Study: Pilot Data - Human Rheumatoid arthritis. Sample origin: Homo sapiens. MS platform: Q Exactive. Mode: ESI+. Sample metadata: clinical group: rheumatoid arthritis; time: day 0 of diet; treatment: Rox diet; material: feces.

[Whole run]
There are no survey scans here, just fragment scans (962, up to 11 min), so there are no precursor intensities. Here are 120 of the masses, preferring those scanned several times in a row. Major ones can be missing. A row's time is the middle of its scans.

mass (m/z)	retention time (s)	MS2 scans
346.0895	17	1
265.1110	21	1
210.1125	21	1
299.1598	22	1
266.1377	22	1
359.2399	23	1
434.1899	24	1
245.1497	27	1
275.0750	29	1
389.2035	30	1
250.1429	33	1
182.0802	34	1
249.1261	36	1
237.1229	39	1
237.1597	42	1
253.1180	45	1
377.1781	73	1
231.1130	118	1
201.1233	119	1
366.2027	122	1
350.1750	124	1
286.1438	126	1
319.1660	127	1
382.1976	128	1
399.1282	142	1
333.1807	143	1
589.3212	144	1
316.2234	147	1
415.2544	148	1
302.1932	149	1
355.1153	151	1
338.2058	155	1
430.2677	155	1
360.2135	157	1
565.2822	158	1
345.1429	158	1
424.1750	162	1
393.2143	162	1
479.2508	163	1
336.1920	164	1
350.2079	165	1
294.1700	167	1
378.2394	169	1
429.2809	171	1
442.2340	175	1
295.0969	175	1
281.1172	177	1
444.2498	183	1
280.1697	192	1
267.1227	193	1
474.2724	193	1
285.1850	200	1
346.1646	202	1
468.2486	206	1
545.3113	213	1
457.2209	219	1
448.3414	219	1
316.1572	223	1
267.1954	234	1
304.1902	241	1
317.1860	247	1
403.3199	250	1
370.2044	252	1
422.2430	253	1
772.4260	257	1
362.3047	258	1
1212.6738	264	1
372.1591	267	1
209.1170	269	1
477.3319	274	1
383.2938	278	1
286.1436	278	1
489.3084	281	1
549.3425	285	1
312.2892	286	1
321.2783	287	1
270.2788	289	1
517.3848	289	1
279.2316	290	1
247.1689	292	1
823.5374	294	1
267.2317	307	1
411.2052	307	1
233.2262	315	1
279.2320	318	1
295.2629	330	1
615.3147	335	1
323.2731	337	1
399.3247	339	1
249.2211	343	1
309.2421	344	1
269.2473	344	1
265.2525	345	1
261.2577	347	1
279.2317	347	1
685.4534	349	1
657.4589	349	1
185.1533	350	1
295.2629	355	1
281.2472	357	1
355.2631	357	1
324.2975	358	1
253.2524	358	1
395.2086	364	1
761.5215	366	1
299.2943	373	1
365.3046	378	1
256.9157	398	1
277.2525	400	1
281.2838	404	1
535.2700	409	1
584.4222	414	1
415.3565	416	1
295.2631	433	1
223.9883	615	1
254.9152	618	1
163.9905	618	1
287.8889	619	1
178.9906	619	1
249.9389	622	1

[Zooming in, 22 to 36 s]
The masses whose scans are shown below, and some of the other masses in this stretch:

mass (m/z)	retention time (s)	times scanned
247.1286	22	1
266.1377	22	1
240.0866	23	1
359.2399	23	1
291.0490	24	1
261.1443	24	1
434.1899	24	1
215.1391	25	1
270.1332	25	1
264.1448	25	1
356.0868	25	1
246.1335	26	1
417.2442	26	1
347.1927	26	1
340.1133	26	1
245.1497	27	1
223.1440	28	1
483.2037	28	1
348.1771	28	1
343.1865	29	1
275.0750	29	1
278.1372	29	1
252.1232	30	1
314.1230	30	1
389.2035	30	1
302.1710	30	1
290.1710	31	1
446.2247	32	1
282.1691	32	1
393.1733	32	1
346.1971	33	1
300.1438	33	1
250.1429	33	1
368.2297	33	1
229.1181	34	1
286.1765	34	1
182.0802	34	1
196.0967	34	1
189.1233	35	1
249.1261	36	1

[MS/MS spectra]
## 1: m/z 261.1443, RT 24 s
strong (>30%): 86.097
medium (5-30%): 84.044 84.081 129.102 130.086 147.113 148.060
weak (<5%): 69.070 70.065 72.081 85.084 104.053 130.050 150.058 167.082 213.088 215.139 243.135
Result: C11H20N2O5, [M+H]+: Leu-Glu or an isomer (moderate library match). CC(C)CC(N)C(=O)NC(CCC(=O)O)C(=O)O.
Annotated peaks: m/z 69.070 C5H9+ (C6H12N2O5 lost) | m/z 70.065 C4H8N+ (C7H13NO5 lost) | m/z 72.081 C4H10N+ (C7H11NO5 lost) | m/z 84.044 C4H6NO+ (C7H15NO4 lost) | m/z 84.081 C5H10N+ (C6H11NO5 lost) | m/z 86.097 C5H12N+ (C6H9NO5 lost) | m/z 129.102 C6H13N2O+ (C5H8O4 lost) | m/z 130.050 C5H8NO3+ (C6H13NO2 lost) | m/z 130.086 C6H12NO2+ (C5H9NO3 lost) | m/z 147.113 C6H15N2O2+ (C5H6O3 lost) | m/z 148.060 C5H10NO4+ (C6H11NO lost) | m/z 215.139 C10H19N2O3+ (CH2O2 lost) | m/z 243.135 C11H19N2O4+ (H2O lost)

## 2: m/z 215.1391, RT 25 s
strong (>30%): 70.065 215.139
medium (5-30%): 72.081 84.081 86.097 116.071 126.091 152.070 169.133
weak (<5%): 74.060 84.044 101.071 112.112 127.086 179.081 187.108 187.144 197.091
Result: [M+H]+ of C10H18N2O3. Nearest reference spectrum H-Pro-Val-OH, CC(C)C(NC(=O)C1CCCN1)C(=O)O; the fit is partial, so an isomer is as likely.
Annotated peaks: m/z 70.065 C4H8N+ (C6H11NO3 lost) | m/z 72.081 C4H10N+ (C6H9NO3 lost) | m/z 74.060 C3H8NO+ (C7H11NO2 lost) | m/z 84.044 C4H6NO+ (C6H13NO2 lost) | m/z 84.081 C5H10N+ (C5H9NO3 lost) | m/z 86.097 C5H12N+ (C5H7NO3 lost) | m/z 116.071 C5H10NO2+ (C5H9NO lost) | m/z 126.091 C7H12NO+ (C3H7NO2 lost) | m/z 169.133 C9H17N2O+ (CH2O2 lost) | m/z 187.144 C9H19N2O2+ (CO lost) | m/z 215.139 C10H19N2O3+ precursor

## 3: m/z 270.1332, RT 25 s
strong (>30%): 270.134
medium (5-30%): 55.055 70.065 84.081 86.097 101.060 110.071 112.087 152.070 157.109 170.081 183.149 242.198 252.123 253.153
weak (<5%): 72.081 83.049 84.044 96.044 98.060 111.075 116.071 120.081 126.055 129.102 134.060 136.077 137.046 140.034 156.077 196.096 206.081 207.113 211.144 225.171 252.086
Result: Composition C13H20NO5+; not identified further. Another ion of the same compound would help confirm this.
Annotated peaks: m/z 55.055 C4H7+ | m/z 70.065 C4H8N+ | m/z 72.081 C4H10N+ (C9H10O5 lost) | m/z 83.049 C5H7O+ (C8H13NO4 lost) | m/z 84.044 C4H6NO+ (C9H14O4 lost) | m/z 84.081 C5H10N+ (C8H10O5 lost) | m/z 86.097 C5H12N+ (C8H8O5 lost) | m/z 96.044 C5H6NO+ (C8H14O4 lost) | m/z 98.060 C5H8NO+ (C8H12O4 lost) | m/z 101.060 C5H9O2+ (C8H11NO3 lost) | m/z 116.071 C5H10NO2+ (C8H10O3 lost) | m/z 120.081 C8H10N+ (C5H10O5 lost) | m/z 126.055 C6H8NO2+ (C7H12O3 lost) | m/z 134.060 C8H8NO+ (C5H12O4 lost) | m/z 136.077 C8H10NO+ (C5H10O4 lost) | m/z 137.046 C7H7NO2+• | m/z 140.034 C6H6NO3+ (C7H14O2 lost) | m/z 152.070 C8H10NO2+ (C5H10O3 lost) | m/z 170.081 C8H12NO3+ (C5H8O2 lost) | m/z 196.096 C10H14NO3+ (C3H6O2 lost) | m/z 206.081 C11H12NO3+ | m/z 252.123 C13H18NO4+ (H2O lost) | m/z 270.134 C13H20NO5+ precursor

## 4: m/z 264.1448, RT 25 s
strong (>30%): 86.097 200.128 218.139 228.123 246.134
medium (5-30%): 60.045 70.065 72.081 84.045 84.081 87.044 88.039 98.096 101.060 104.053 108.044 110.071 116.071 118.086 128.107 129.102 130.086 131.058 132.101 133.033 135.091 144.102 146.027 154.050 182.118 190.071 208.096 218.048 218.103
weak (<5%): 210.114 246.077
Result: Likely formula C11H21NO6 ([M+H]+, ion C11H22NO6+).
Structure candidates for C11H21NO6 [M+H]+, most likely first: CC(C)CC(NCC(=O)C(O)C(O)CO)C(=O)O: 42% | CC(C)CC(NCC1(O)OCC(O)C1O)C(=O)O (in silico): 6% | CCC(C)C(NCC(=O)C(O)C(O)CO)C(=O)O: 4% | not listed: 48%
Annotated peaks: m/z 60.045 C2H6NO+ | m/z 70.065 C4H8N+ (C7H14O6 lost) | m/z 72.081 C4H10N+ (C7H12O6 lost) | m/z 84.045 C4H6NO+ (C7H16O5 lost) | m/z 84.081 C5H10N+ (C6H12O6 lost) | m/z 86.097 C5H12N+ (C6H10O6 lost) | m/z 87.044 C4H7O2+ (C7H15NO4 lost) | m/z 88.039 C3H6NO2+ (C8H16O4 lost) | m/z 98.096 C6H12N+ (C5H10O6 lost) | m/z 101.060 C5H9O2+ (C6H13NO4 lost) | m/z 108.044 C6H6NO+ | m/z 116.071 C5H10NO2+ (C6H12O4 lost) | m/z 118.086 C5H12NO2+ (C6H10O4 lost) | m/z 128.107 C7H14NO+ (C4H8O5 lost) | m/z 130.086 C6H12NO2+ (C5H10O4 lost) | m/z 132.101 C6H14NO2+ (C5H8O4 lost) | m/z 144.102 C7H14NO2+ (C4H8O4 lost) | m/z 182.118 C10H16NO2+ | m/z 190.071 C7H12NO5+ (C4H10O lost) | m/z 200.128 C10H18NO3+ (CH2O2 + H2O lost) | m/z 218.103 C9H16NO5+ (C2H6O lost) | m/z 218.139 C10H20NO4+ (CH2O2 lost) | m/z 228.123 C11H18NO4+ (2 H2O lost) | m/z 246.134 C11H20NO5+ (H2O lost)

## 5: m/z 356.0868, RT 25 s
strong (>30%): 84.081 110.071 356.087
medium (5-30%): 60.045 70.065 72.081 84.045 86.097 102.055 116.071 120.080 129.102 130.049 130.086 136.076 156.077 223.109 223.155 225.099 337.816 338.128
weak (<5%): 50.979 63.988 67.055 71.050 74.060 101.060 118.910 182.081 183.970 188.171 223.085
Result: C15H16F2N3O3S+ fits the precursor's mass; [M+H]+ of C15H15F2N3O3S. Structure not assigned.
Annotated peaks: m/z 60.045 C2H6NO+ | m/z 67.055 C5H7+ | m/z 70.065 C4H8N+ | m/z 71.050 C4H7O+ | m/z 72.081 C4H10N+ | m/z 74.060 C3H8NO+ | m/z 84.045 C4H6NO+ | m/z 84.081 C5H10N+ | m/z 86.097 C5H12N+ | m/z 101.060 C5H9O2+ | m/z 102.055 C4H8NO2+ | m/z 110.071 C5H8N3+ | m/z 116.071 C5H10NO2+ | m/z 120.080 C8H10N+ | m/z 129.102 C6H13N2O+ | m/z 130.049 C5H8NO3+ | m/z 130.086 C6H12NO2+ | m/z 136.076 C8H10NO+ | m/z 225.099 C12H16FNS+• | m/z 356.087 C15H16F2N3O3S+ precursor

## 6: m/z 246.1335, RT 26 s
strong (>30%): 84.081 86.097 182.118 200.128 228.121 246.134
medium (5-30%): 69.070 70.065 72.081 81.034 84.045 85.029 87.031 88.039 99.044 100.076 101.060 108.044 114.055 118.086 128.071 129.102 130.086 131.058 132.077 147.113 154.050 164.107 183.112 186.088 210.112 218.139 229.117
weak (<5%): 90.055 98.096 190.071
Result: Comes out with scan 4, and the two masses fit one molecule, C11H21NO6, as [M+H]+ there and [M+H-H2O]+ here. The ion is then C11H20NO5+.
Annotated peaks: m/z 69.070 C5H9+ (C6H11NO5 lost) | m/z 70.065 C4H8N+ (C7H12O5 lost) | m/z 72.081 C4H10N+ (C7H10O5 lost) | m/z 81.034 C5H5O+ (C6H15NO4 lost) | m/z 84.045 C4H6NO+ (C7H14O4 lost) | m/z 84.081 C5H10N+ (C6H10O5 lost) | m/z 85.029 C4H5O2+ (C7H15NO3 lost) | m/z 86.097 C5H12N+ (C6H8O5 lost) | m/z 88.039 C3H6NO2+ (C8H14O3 lost) | m/z 90.055 C3H8NO2+ (C8H12O3 lost) | m/z 98.096 C6H12N+ (C5H8O5 lost) | m/z 99.044 C5H7O2+ (C6H13NO3 lost) | m/z 100.076 C5H10NO+ (C6H10O4 lost) | m/z 101.060 C5H9O2+ (C6H11NO3 lost) | m/z 108.044 C6H6NO+ | m/z 114.055 C5H8NO2+ (C6H12O3 lost) | m/z 118.086 C5H12NO2+ (C6H8O3 lost) | m/z 128.071 C6H10NO2+ (C5H10O3 lost) | m/z 130.086 C6H12NO2+ (C5H8O3 lost) | m/z 164.107 C10H14NO+ | m/z 182.118 C10H16NO2+ (CH2O2 + H2O lost) | m/z 190.071 C7H12NO5+ (C4H8 lost) | m/z 200.128 C10H18NO3+ (CH2O2 lost) | m/z 210.112 C11H16NO3+ (2 H2O lost) | m/z 218.139 C10H20NO4+ (CO lost) | m/z 246.134 C11H20NO5+ precursor

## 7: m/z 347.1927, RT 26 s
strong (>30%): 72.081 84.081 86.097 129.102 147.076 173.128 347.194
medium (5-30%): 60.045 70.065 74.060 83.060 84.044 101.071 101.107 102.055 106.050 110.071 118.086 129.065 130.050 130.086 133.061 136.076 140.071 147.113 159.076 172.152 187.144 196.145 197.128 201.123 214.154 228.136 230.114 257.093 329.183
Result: Likely formula C14H26N4O6 ([M+H]+, ion C14H27N4O6+). Likely class: Polypeptides.
Annotated peaks: m/z 60.045 C2H6NO+ | m/z 70.065 C4H8N+ | m/z 72.081 C4H10N+ | m/z 74.060 C3H8NO+ | m/z 83.060 C4H7N2+ | m/z 84.044 C4H6NO+ | m/z 84.081 C5H10N+ | m/z 86.097 C5H12N+ | m/z 101.071 C4H9N2O+ | m/z 101.107 C5H13N2+ | m/z 102.055 C4H8NO2+ | m/z 106.050 C3H8NO3+ | m/z 110.071 C5H8N3+ | m/z 118.086 C5H12NO2+ | m/z 129.065 C5H9N2O2+ | m/z 129.102 C6H13N2O+ | m/z 130.050 C5H8NO3+ | m/z 130.086 C6H12NO2+ | m/z 133.061 C4H9N2O3+ | m/z 136.076 C8H10NO+ | m/z 140.071 C7H10NO2+ | m/z 147.076 C5H11N2O3+ | m/z 147.113 C6H15N2O2+ | m/z 159.076 C6H11N2O3+ (C8H16N2O3 lost) | m/z 173.128 C8H17N2O2+ (C6H10N2O4 lost) | m/z 187.144 C9H19N2O2+ (C5H8N2O4 lost) | m/z 196.145 C10H18N3O+ (C4H9NO5 lost) | m/z 197.128 C10H17N2O2+ (C4H10N2O4 lost) | m/z 201.123 C9H17N2O3+ (C5H10N2O3 lost) | m/z 214.154 C10H20N3O2+ (C4H7NO4 lost) | m/z 230.114 C9H16N3O4+ (C5H11NO2 lost) | m/z 329.183 C14H25N4O5+ (H2O lost) | m/z 347.194 C14H27N4O6+ precursor

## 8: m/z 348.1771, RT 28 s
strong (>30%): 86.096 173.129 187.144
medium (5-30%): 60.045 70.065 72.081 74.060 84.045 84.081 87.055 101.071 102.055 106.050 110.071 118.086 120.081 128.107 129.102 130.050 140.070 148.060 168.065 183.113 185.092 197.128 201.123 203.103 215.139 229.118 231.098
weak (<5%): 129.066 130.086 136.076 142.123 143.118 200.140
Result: Likely formula C14H25N3O7 ([M+H]+, ion C14H26N3O7+). Likely class: Polypeptides.
Structure candidates for C14H25N3O7 [M+H]+, most likely first: Leu-Ser-Glu, CC(C)CC(N)C(=O)NC(CO)C(=O)NC(CCC(=O)O)C(=O)O: 14% | not listed: 86%
Annotated peaks: m/z 60.045 C2H6NO+ | m/z 70.065 C4H8N+ | m/z 72.081 C4H10N+ | m/z 74.060 C3H8NO+ | m/z 84.045 C4H6NO+ | m/z 84.081 C5H10N+ | m/z 86.096 C5H12N+ | m/z 87.055 C3H7N2O+ | m/z 101.071 C4H9N2O+ | m/z 102.055 C4H8NO2+ | m/z 106.050 C3H8NO3+ | m/z 110.071 C5H8N3+ | m/z 118.086 C5H12NO2+ | m/z 120.081 C8H10N+ | m/z 128.107 C7H14NO+ | m/z 129.066 C5H9N2O2+ | m/z 129.102 C6H13N2O+ | m/z 130.050 C5H8NO3+ | m/z 130.086 C6H12NO2+ | m/z 136.076 C8H10NO+ | m/z 140.070 C7H10NO2+ | m/z 142.123 C8H16NO+ | m/z 143.118 C7H15N2O+ | m/z 148.060 C5H10NO4+ | m/z 168.065 C8H10NO3+ (C6H16N2O4 lost) | m/z 173.129 C8H17N2O2+ (C6H9NO5 lost) | m/z 183.113 C9H15N2O2+ (C5H11NO5 lost) | m/z 185.092 C8H13N2O3+ (C6H13NO4 lost) | m/z 187.144 C9H19N2O2+ (C5H7NO5 lost) | m/z 197.128 C10H17N2O2+ (C4H9NO5 lost) | m/z 201.123 C9H17N2O3+ (C5H9NO4 lost) | m/z 203.103 C8H15N2O4+ (C6H11NO3 lost) | m/z 215.139 C10H19N2O3+ (C4H7NO4 lost) | m/z 229.118 C10H17N2O4+ (C4H9NO3 lost) | m/z 231.098 C9H15N2O5+ (C5H11NO2 lost)

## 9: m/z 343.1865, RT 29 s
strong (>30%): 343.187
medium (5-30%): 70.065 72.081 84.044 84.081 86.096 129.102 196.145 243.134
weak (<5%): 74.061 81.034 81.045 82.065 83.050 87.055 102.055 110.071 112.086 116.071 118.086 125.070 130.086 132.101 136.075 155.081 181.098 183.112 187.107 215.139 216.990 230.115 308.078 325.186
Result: Tentative composition C16H27N2O6+. Another ion of the same compound would help confirm this.
Annotated peaks: m/z 70.065 C4H8N+ | m/z 72.081 C4H10N+ | m/z 74.061 C3H8NO+ | m/z 81.034 C5H5O+ | m/z 81.045 C4H5N2+ | m/z 82.065 C5H8N+ | m/z 83.050 C5H7O+ | m/z 84.044 C4H6NO+ | m/z 84.081 C5H10N+ | m/z 86.096 C5H12N+ | m/z 87.055 C3H7N2O+ | m/z 102.055 C4H8NO2+ | m/z 116.071 C5H10NO2+ | m/z 118.086 C5H12NO2+ | m/z 125.070 C6H9N2O+ | m/z 129.102 C6H13N2O+ | m/z 130.086 C6H12NO2+ | m/z 132.101 C6H14NO2+ | m/z 136.075 C8H10NO+ | m/z 155.081 C7H11N2O2+ (C9H16O4 lost) | m/z 181.098 C9H13N2O2+ (C7H14O4 lost) | m/z 187.107 C8H15N2O3+ (C8H12O3 lost) | m/z 215.139 C10H19N2O3+ (C6H8O3 lost) | m/z 243.134 C11H19N2O4+ (C5H8O2 lost) | m/z 343.187 C16H27N2O6+ precursor

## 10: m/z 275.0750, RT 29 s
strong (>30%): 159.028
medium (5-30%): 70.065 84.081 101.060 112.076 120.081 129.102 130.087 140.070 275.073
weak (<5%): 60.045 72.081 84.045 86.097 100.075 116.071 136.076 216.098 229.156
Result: [M+Na]+ of C10H12N4O4; a weak lead is Deoxyinosine, O=c1[nH]cnc2c1ncn2C1CC(O)C(CO)O1 or something close to it.
Structure candidates for C10H12N4O4 [M+Na]+, most likely first: Deoxyinosine, O=c1[nH]cnc2c1ncn2C1CC(O)C(CO)O1: 46% | not listed: 54%
Annotated peaks: m/z 70.065 C4H8N+ | m/z 72.081 C4H10N+ | m/z 84.081 C5H10N+ (C5H2N3NaO4 lost) | m/z 101.060 C5H9O2+ (C5H3N4NaO2 lost) | m/z 112.076 C6H10NO+ (C4H2N3NaO3 lost) | m/z 120.081 C8H10N+ (C2H2N3NaO4 lost) | m/z 140.070 C7H10NO2+ (C3H2N3NaO2 lost) | m/z 159.028 C5H4N4NaO+ (C5H8O3 lost) | m/z 275.073 C10H12N4NaO4+ precursor

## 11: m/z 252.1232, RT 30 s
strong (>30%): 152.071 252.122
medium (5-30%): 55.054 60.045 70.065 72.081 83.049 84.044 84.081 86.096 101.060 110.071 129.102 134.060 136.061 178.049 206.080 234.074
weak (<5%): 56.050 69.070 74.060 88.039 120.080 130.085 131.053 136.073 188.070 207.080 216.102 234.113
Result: Composition C13H18NO4+; not identified further.
Annotated peaks: m/z 55.054 C4H7+ (C9H11NO4 lost) | m/z 56.050 C3H6N+ (C10H12O4 lost) | m/z 60.045 C2H6NO+ (C11H12O3 lost) | m/z 69.070 C5H9+ (C8H9NO4 lost) | m/z 70.065 C4H8N+ (C9H10O4 lost) | m/z 72.081 C4H10N+ (C9H8O4 lost) | m/z 74.060 C3H8NO+ (C10H10O3 lost) | m/z 83.049 C5H7O+ (C8H11NO3 lost) | m/z 84.044 C4H6NO+ (C9H12O3 lost) | m/z 84.081 C5H10N+ (C8H8O4 lost) | m/z 86.096 C5H12N+ (C8H6O4 lost) | m/z 88.039 C3H6NO2+ (C10H12O2 lost) | m/z 101.060 C5H9O2+ (C8H9NO2 lost) | m/z 120.080 C8H10N+ (C5H8O4 lost) | m/z 130.085 C6H12NO2+ (C7H6O2 lost) | m/z 134.060 C8H8NO+ (C5H10O3 lost) | m/z 136.061 C4H10NO4+ (C9H8 lost) | m/z 152.071 C8H10NO2+ (C5H8O2 lost) | m/z 178.049 C9H8NO3+ (C4H10O lost) | m/z 188.070 C11H10NO2+ | m/z 206.080 C11H12NO3+ (C2H6O lost) | m/z 216.102 C13H14NO2+ (2 H2O lost) | m/z 234.113 C13H16NO3+ (H2O lost) | m/z 252.122 C13H18NO4+ precursor

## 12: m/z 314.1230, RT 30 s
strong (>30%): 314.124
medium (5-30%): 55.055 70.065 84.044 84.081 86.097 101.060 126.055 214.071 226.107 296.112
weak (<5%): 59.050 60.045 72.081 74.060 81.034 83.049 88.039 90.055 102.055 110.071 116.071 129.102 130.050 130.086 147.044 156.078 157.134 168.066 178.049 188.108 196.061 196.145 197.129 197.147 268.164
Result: Tentative composition C14H20NO7+.
Annotated peaks: m/z 55.055 C4H7+ | m/z 59.050 C3H7O+ | m/z 60.045 C2H6NO+ | m/z 70.065 C4H8N+ | m/z 72.081 C4H10N+ | m/z 74.060 C3H8NO+ | m/z 81.034 C5H5O+ | m/z 83.049 C5H7O+ | m/z 84.044 C4H6NO+ | m/z 84.081 C5H10N+ | m/z 86.097 C5H12N+ | m/z 88.039 C3H6NO2+ | m/z 90.055 C3H8NO2+ | m/z 101.060 C5H9O2+ | m/z 102.055 C4H8NO2+ | m/z 116.071 C5H10NO2+ (C9H10O5 lost) | m/z 126.055 C6H8NO2+ (C8H12O5 lost) | m/z 130.050 C5H8NO3+ (C9H12O4 lost) | m/z 130.086 C6H12NO2+ (C8H8O5 lost) | m/z 147.044 C9H7O2+ (C5H13NO5 lost) | m/z 168.066 C8H10NO3+ (C6H10O4 lost) | m/z 178.049 C9H8NO3+ (C5H12O4 lost) | m/z 188.108 C12H14NO+ (C2H6O6 lost) | m/z 196.061 C9H10NO4+ (C5H10O3 lost) | m/z 214.071 C9H12NO5+ (C5H8O2 lost) | m/z 226.107 C11H16NO4+ (C3H4O3 lost) | m/z 314.124 C14H20NO7+ precursor

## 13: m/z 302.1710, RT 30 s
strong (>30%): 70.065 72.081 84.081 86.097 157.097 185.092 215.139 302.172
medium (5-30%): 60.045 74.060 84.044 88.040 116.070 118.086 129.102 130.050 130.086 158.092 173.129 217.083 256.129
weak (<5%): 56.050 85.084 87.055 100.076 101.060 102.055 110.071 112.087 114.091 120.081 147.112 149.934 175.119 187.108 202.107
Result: Likely formula C13H23N3O5 ([M+H]+, ion C13H24N3O5+).
Structure candidates for C13H23N3O5 [M+H]+, most likely first: Ser-Pro-Val, CC(C)C(NC(=O)C1CCCN1C(=O)C(N)CO)C(=O)O: 15% | Ser-Val-Pro, CC(C)C(NC(=O)C(N)CO)C(=O)N1CCCC1C(=O)O: 10% | Pro-Ser-Val, CC(C)C(NC(=O)C(CO)NC(=O)C1CCCN1)C(=O)O: 7% | not listed: 68%
Annotated peaks: m/z 60.045 C2H6NO+ | m/z 70.065 C4H8N+ | m/z 72.081 C4H10N+ | m/z 74.060 C3H8NO+ | m/z 84.044 C4H6NO+ | m/z 84.081 C5H10N+ | m/z 86.097 C5H12N+ | m/z 88.040 C3H6NO2+ | m/z 100.076 C5H10NO+ | m/z 116.070 C5H10NO2+ (C8H14N2O3 lost) | m/z 118.086 C5H12NO2+ (C8H12N2O3 lost) | m/z 129.102 C6H13N2O+ (C7H11NO4 lost) | m/z 130.050 C5H8NO3+ (C8H16N2O2 lost) | m/z 130.086 C6H12NO2+ (C7H12N2O3 lost) | m/z 157.097 C7H13N2O2+ (C6H11NO3 lost) | m/z 158.092 C6H12N3O2+ (C7H12O3 lost) | m/z 173.129 C8H17N2O2+ (C5H7NO3 lost) | m/z 185.092 C8H13N2O3+ (C5H11NO2 lost) | m/z 215.139 C10H19N2O3+ (C3H5NO2 lost) | m/z 217.083 C8H13N2O5+ (C5H11N lost) | m/z 256.129 C11H18N3O4+ (C2H6O lost) | m/z 302.172 C13H24N3O5+ precursor

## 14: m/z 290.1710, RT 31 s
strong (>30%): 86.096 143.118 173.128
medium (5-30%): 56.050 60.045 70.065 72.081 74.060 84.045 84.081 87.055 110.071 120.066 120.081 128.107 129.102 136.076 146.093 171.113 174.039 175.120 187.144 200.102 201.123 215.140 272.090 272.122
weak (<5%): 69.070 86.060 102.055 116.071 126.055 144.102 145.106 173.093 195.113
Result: Likely formula C12H23N3O5 ([M+H]+, ion C12H24N3O5+).
Structure candidates for C12H23N3O5 [M+H]+, most likely first: Leu-Ser-Ala, CC(C)CC(N)C(=O)NC(CO)C(=O)NC(C)C(=O)O: 16% | Ile-Ser-Ala, CCC(C)C(N)C(=O)NC(CO)C(=O)NC(C)C(=O)O: 5% | not listed: 79%
Annotated peaks: m/z 56.050 C3H6N+ | m/z 60.045 C2H6NO+ | m/z 70.065 C4H8N+ | m/z 72.081 C4H10N+ | m/z 74.060 C3H8NO+ | m/z 84.045 C4H6NO+ | m/z 84.081 C5H10N+ | m/z 86.096 C5H12N+ | m/z 87.055 C3H7N2O+ | m/z 110.071 C5H8N3+ (C7H16O5 lost) | m/z 116.071 C5H10NO2+ (C7H14N2O3 lost) | m/z 120.066 C4H10NO3+ (C8H14N2O2 lost) | m/z 120.081 C8H10N+ | m/z 126.055 C6H8NO2+ (C6H16N2O3 lost) | m/z 128.107 C7H14NO+ (C5H10N2O4 lost) | m/z 129.102 C6H13N2O+ (C6H11NO4 lost) | m/z 136.076 C8H10NO+ | m/z 143.118 C7H15N2O+ (C5H9NO4 lost) | m/z 146.093 C5H12N3O2+ (C7H12O3 lost) | m/z 171.113 C8H15N2O2+ (C4H9NO3 lost) | m/z 173.128 C8H17N2O2+ (C4H7NO3 lost) | m/z 187.144 C9H19N2O2+ (C3H5NO3 lost) | m/z 200.102 C8H14N3O3+ (C4H10O2 lost) | m/z 201.123 C9H17N2O3+ (C3H7NO2 lost) | m/z 215.140 C10H19N2O3+ (C2H5NO2 lost)

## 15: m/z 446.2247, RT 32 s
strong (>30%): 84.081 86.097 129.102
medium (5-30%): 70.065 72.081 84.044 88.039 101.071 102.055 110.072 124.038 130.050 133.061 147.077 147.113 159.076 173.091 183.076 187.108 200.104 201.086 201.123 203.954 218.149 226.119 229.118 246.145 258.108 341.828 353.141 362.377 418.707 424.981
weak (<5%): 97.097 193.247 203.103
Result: Likely formula C18H31N5O8 ([M+H]+, ion C18H32N5O8+).
Annotated peaks: m/z 70.065 C4H8N+ | m/z 72.081 C4H10N+ | m/z 84.044 C4H6NO+ | m/z 84.081 C5H10N+ | m/z 86.097 C5H12N+ | m/z 88.039 C3H6NO2+ | m/z 101.071 C4H9N2O+ | m/z 102.055 C4H8NO2+ | m/z 110.072 C5H8N3+ | m/z 129.102 C6H13N2O+ | m/z 130.050 C5H8NO3+ | m/z 133.061 C4H9N2O3+ | m/z 147.077 C5H11N2O3+ | m/z 147.113 C6H15N2O2+ | m/z 159.076 C6H11N2O3+ | m/z 173.091 C7H13N2O3+ | m/z 183.076 C8H11N2O3+ | m/z 187.108 C8H15N2O3+ | m/z 201.086 C8H13N2O4+ | m/z 201.123 C9H17N2O3+ | m/z 203.103 C8H15N2O4+ | m/z 218.149 C9H20N3O3+ | m/z 226.119 C10H16N3O3+ | m/z 229.118 C10H17N2O4+ | m/z 246.145 C10H20N3O4+ | m/z 258.108 C10H16N3O5+ (C8H16N2O3 lost)

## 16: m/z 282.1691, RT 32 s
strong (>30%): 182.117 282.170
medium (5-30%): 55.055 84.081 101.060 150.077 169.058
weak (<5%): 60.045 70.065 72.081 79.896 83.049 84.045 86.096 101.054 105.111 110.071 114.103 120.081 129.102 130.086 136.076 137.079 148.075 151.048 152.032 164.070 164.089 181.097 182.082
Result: Tentative composition C15H24NO4+.
Annotated peaks: m/z 55.055 C4H7+ | m/z 60.045 C2H6NO+ | m/z 70.065 C4H8N+ | m/z 72.081 C4H10N+ | m/z 83.049 C5H7O+ (C10H17NO3 lost) | m/z 84.045 C4H6NO+ (C11H18O3 lost) | m/z 84.081 C5H10N+ (C10H14O4 lost) | m/z 86.096 C5H12N+ (C10H12O4 lost) | m/z 101.060 C5H9O2+ (C10H15NO2 lost) | m/z 120.081 C8H10N+ (C7H14O4 lost) | m/z 130.086 C6H12NO2+ (C9H12O2 lost) | m/z 136.076 C8H10NO+ (C7H14O3 lost) | m/z 164.070 C9H10NO2+ (C6H14O2 lost) | m/z 182.082 C9H12NO3+ (C6H12O lost) | m/z 182.117 C10H16NO2+ (C5H8O2 lost) | m/z 282.170 C15H24NO4+ precursor

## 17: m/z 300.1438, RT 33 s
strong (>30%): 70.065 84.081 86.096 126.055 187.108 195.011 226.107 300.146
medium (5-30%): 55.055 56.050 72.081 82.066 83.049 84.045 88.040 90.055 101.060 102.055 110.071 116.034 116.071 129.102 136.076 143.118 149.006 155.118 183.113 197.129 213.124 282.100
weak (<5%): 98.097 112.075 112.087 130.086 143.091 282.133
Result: Fragments with one fitting formula: 155.118 C8H15N2O+, 143.118 C7H15N2O+, 136.076 C8H10NO+, 130.086 C6H12NO2+, 129.102 C6H13N2O+, 126.055 C6H8NO2+, 116.071 C5H10NO2+, 112.087 C5H10N3+, 112.075 C6H10NO+, 110.071 C5H8N3+, 102.055 C4H8NO2+, 101.060 C5H9O2+, 98.097 C6H12N+, 90.055 C3H8NO2+, 88.040 C3H6NO2+, 86.096 C5H12N+, 84.081 C5H10N+, 84.045 C4H6NO+, 83.049 C5H7O+, 72.081 C4H10N+, 70.065 C4H8N+, 56.050 C3H6N+, 55.055 C4H7+. Often a marker: 86.096 (leucine or isoleucine immonium), 84.081 (lysine or pipecolate immonium), 84.045 (glutamate or glutamine fragment); isomers are possible.

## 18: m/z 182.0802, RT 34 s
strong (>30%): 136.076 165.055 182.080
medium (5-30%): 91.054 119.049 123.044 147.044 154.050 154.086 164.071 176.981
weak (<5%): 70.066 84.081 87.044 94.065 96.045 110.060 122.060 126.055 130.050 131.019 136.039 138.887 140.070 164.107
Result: Likely Tyrosine, NC(Cc1ccc(O)cc1)C(=O)O (C9H11NO3, [M+H]+).
Structure candidates for C9H11NO3 [M+H]+, most likely first: Tyrosine, NC(Cc1ccc(O)cc1)C(=O)O: 89% | not listed: 11%
Annotated peaks: m/z 84.081 C5H10N+ (C4H2O3 lost) | m/z 91.054 C7H7+ benzyl/tropylium | m/z 94.065 C6H8N+ (C3H4O3 lost) | m/z 96.045 C5H6NO+ (C4H6O2 lost) | m/z 119.049 C8H7O+ (CH5NO2 lost) | m/z 122.060 C7H8NO+ (C2H4O2 lost) | m/z 123.044 C7H7O2+ (C2H5NO lost) | m/z 136.076 C8H10NO+ tyrosine immonium | m/z 147.044 C9H7O2+ (H2O + NH3 lost) | m/z 154.050 C7H8NO3+ (C2H4 lost) | m/z 154.086 C8H12NO2+ (CO lost) | m/z 164.071 C9H10NO2+ (H2O lost) | m/z 165.055 C9H9O3+ (NH3 lost) | m/z 182.080 C9H12NO3+ precursor

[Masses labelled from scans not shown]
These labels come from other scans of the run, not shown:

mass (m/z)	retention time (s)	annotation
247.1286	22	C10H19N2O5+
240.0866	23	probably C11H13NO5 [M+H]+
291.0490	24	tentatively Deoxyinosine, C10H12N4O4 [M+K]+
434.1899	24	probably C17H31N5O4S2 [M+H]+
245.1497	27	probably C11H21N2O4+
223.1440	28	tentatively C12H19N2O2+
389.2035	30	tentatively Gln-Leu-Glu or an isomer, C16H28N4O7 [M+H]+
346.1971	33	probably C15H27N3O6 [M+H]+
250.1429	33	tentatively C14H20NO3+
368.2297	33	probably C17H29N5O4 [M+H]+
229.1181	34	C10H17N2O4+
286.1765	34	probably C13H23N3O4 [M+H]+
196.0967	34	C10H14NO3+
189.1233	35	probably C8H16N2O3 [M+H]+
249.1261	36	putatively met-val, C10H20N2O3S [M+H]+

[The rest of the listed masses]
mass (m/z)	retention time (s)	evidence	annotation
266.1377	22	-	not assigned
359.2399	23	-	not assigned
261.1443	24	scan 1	tentatively Leu-Glu or an isomer, C11H20N2O5 [M+H]+
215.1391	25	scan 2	tentatively H-Pro-Val-OH or an isomer, C10H18N2O3 [M+H]+
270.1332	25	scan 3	probably C13H20NO5+
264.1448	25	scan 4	probably C11H21NO6 [M+H]+
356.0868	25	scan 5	probably C15H15F2N3O3S [M+H]+
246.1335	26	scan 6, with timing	probably [M+H-H2O]+ of the molecule that gives 264.1448 (C11H21NO6)
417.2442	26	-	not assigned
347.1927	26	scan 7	probably C14H26N4O6 [M+H]+
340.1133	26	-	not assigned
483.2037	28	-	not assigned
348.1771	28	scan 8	probably C14H25N3O7 [M+H]+
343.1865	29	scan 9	tentatively C16H27N2O6+
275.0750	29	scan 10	tentatively Deoxyinosine or an isomer, C10H12N4O4 [M+Na]+
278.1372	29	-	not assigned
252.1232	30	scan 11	C13H18NO4+
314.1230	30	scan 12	tentatively C14H20NO7+
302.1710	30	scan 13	probably C13H23N3O5 [M+H]+
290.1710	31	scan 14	probably C12H23N3O5 [M+H]+
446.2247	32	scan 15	probably C18H31N5O8 [M+H]+
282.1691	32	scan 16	tentatively C15H24NO4+
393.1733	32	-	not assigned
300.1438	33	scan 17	not assigned
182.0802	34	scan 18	likely Tyrosine, C9H11NO3 [M+H]+

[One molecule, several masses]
- At 25 s, 2 masses probably come from one molecule, C11H21NO6: 264.1448 [M+H]+ and 246.1335 [M+H-H2O]+.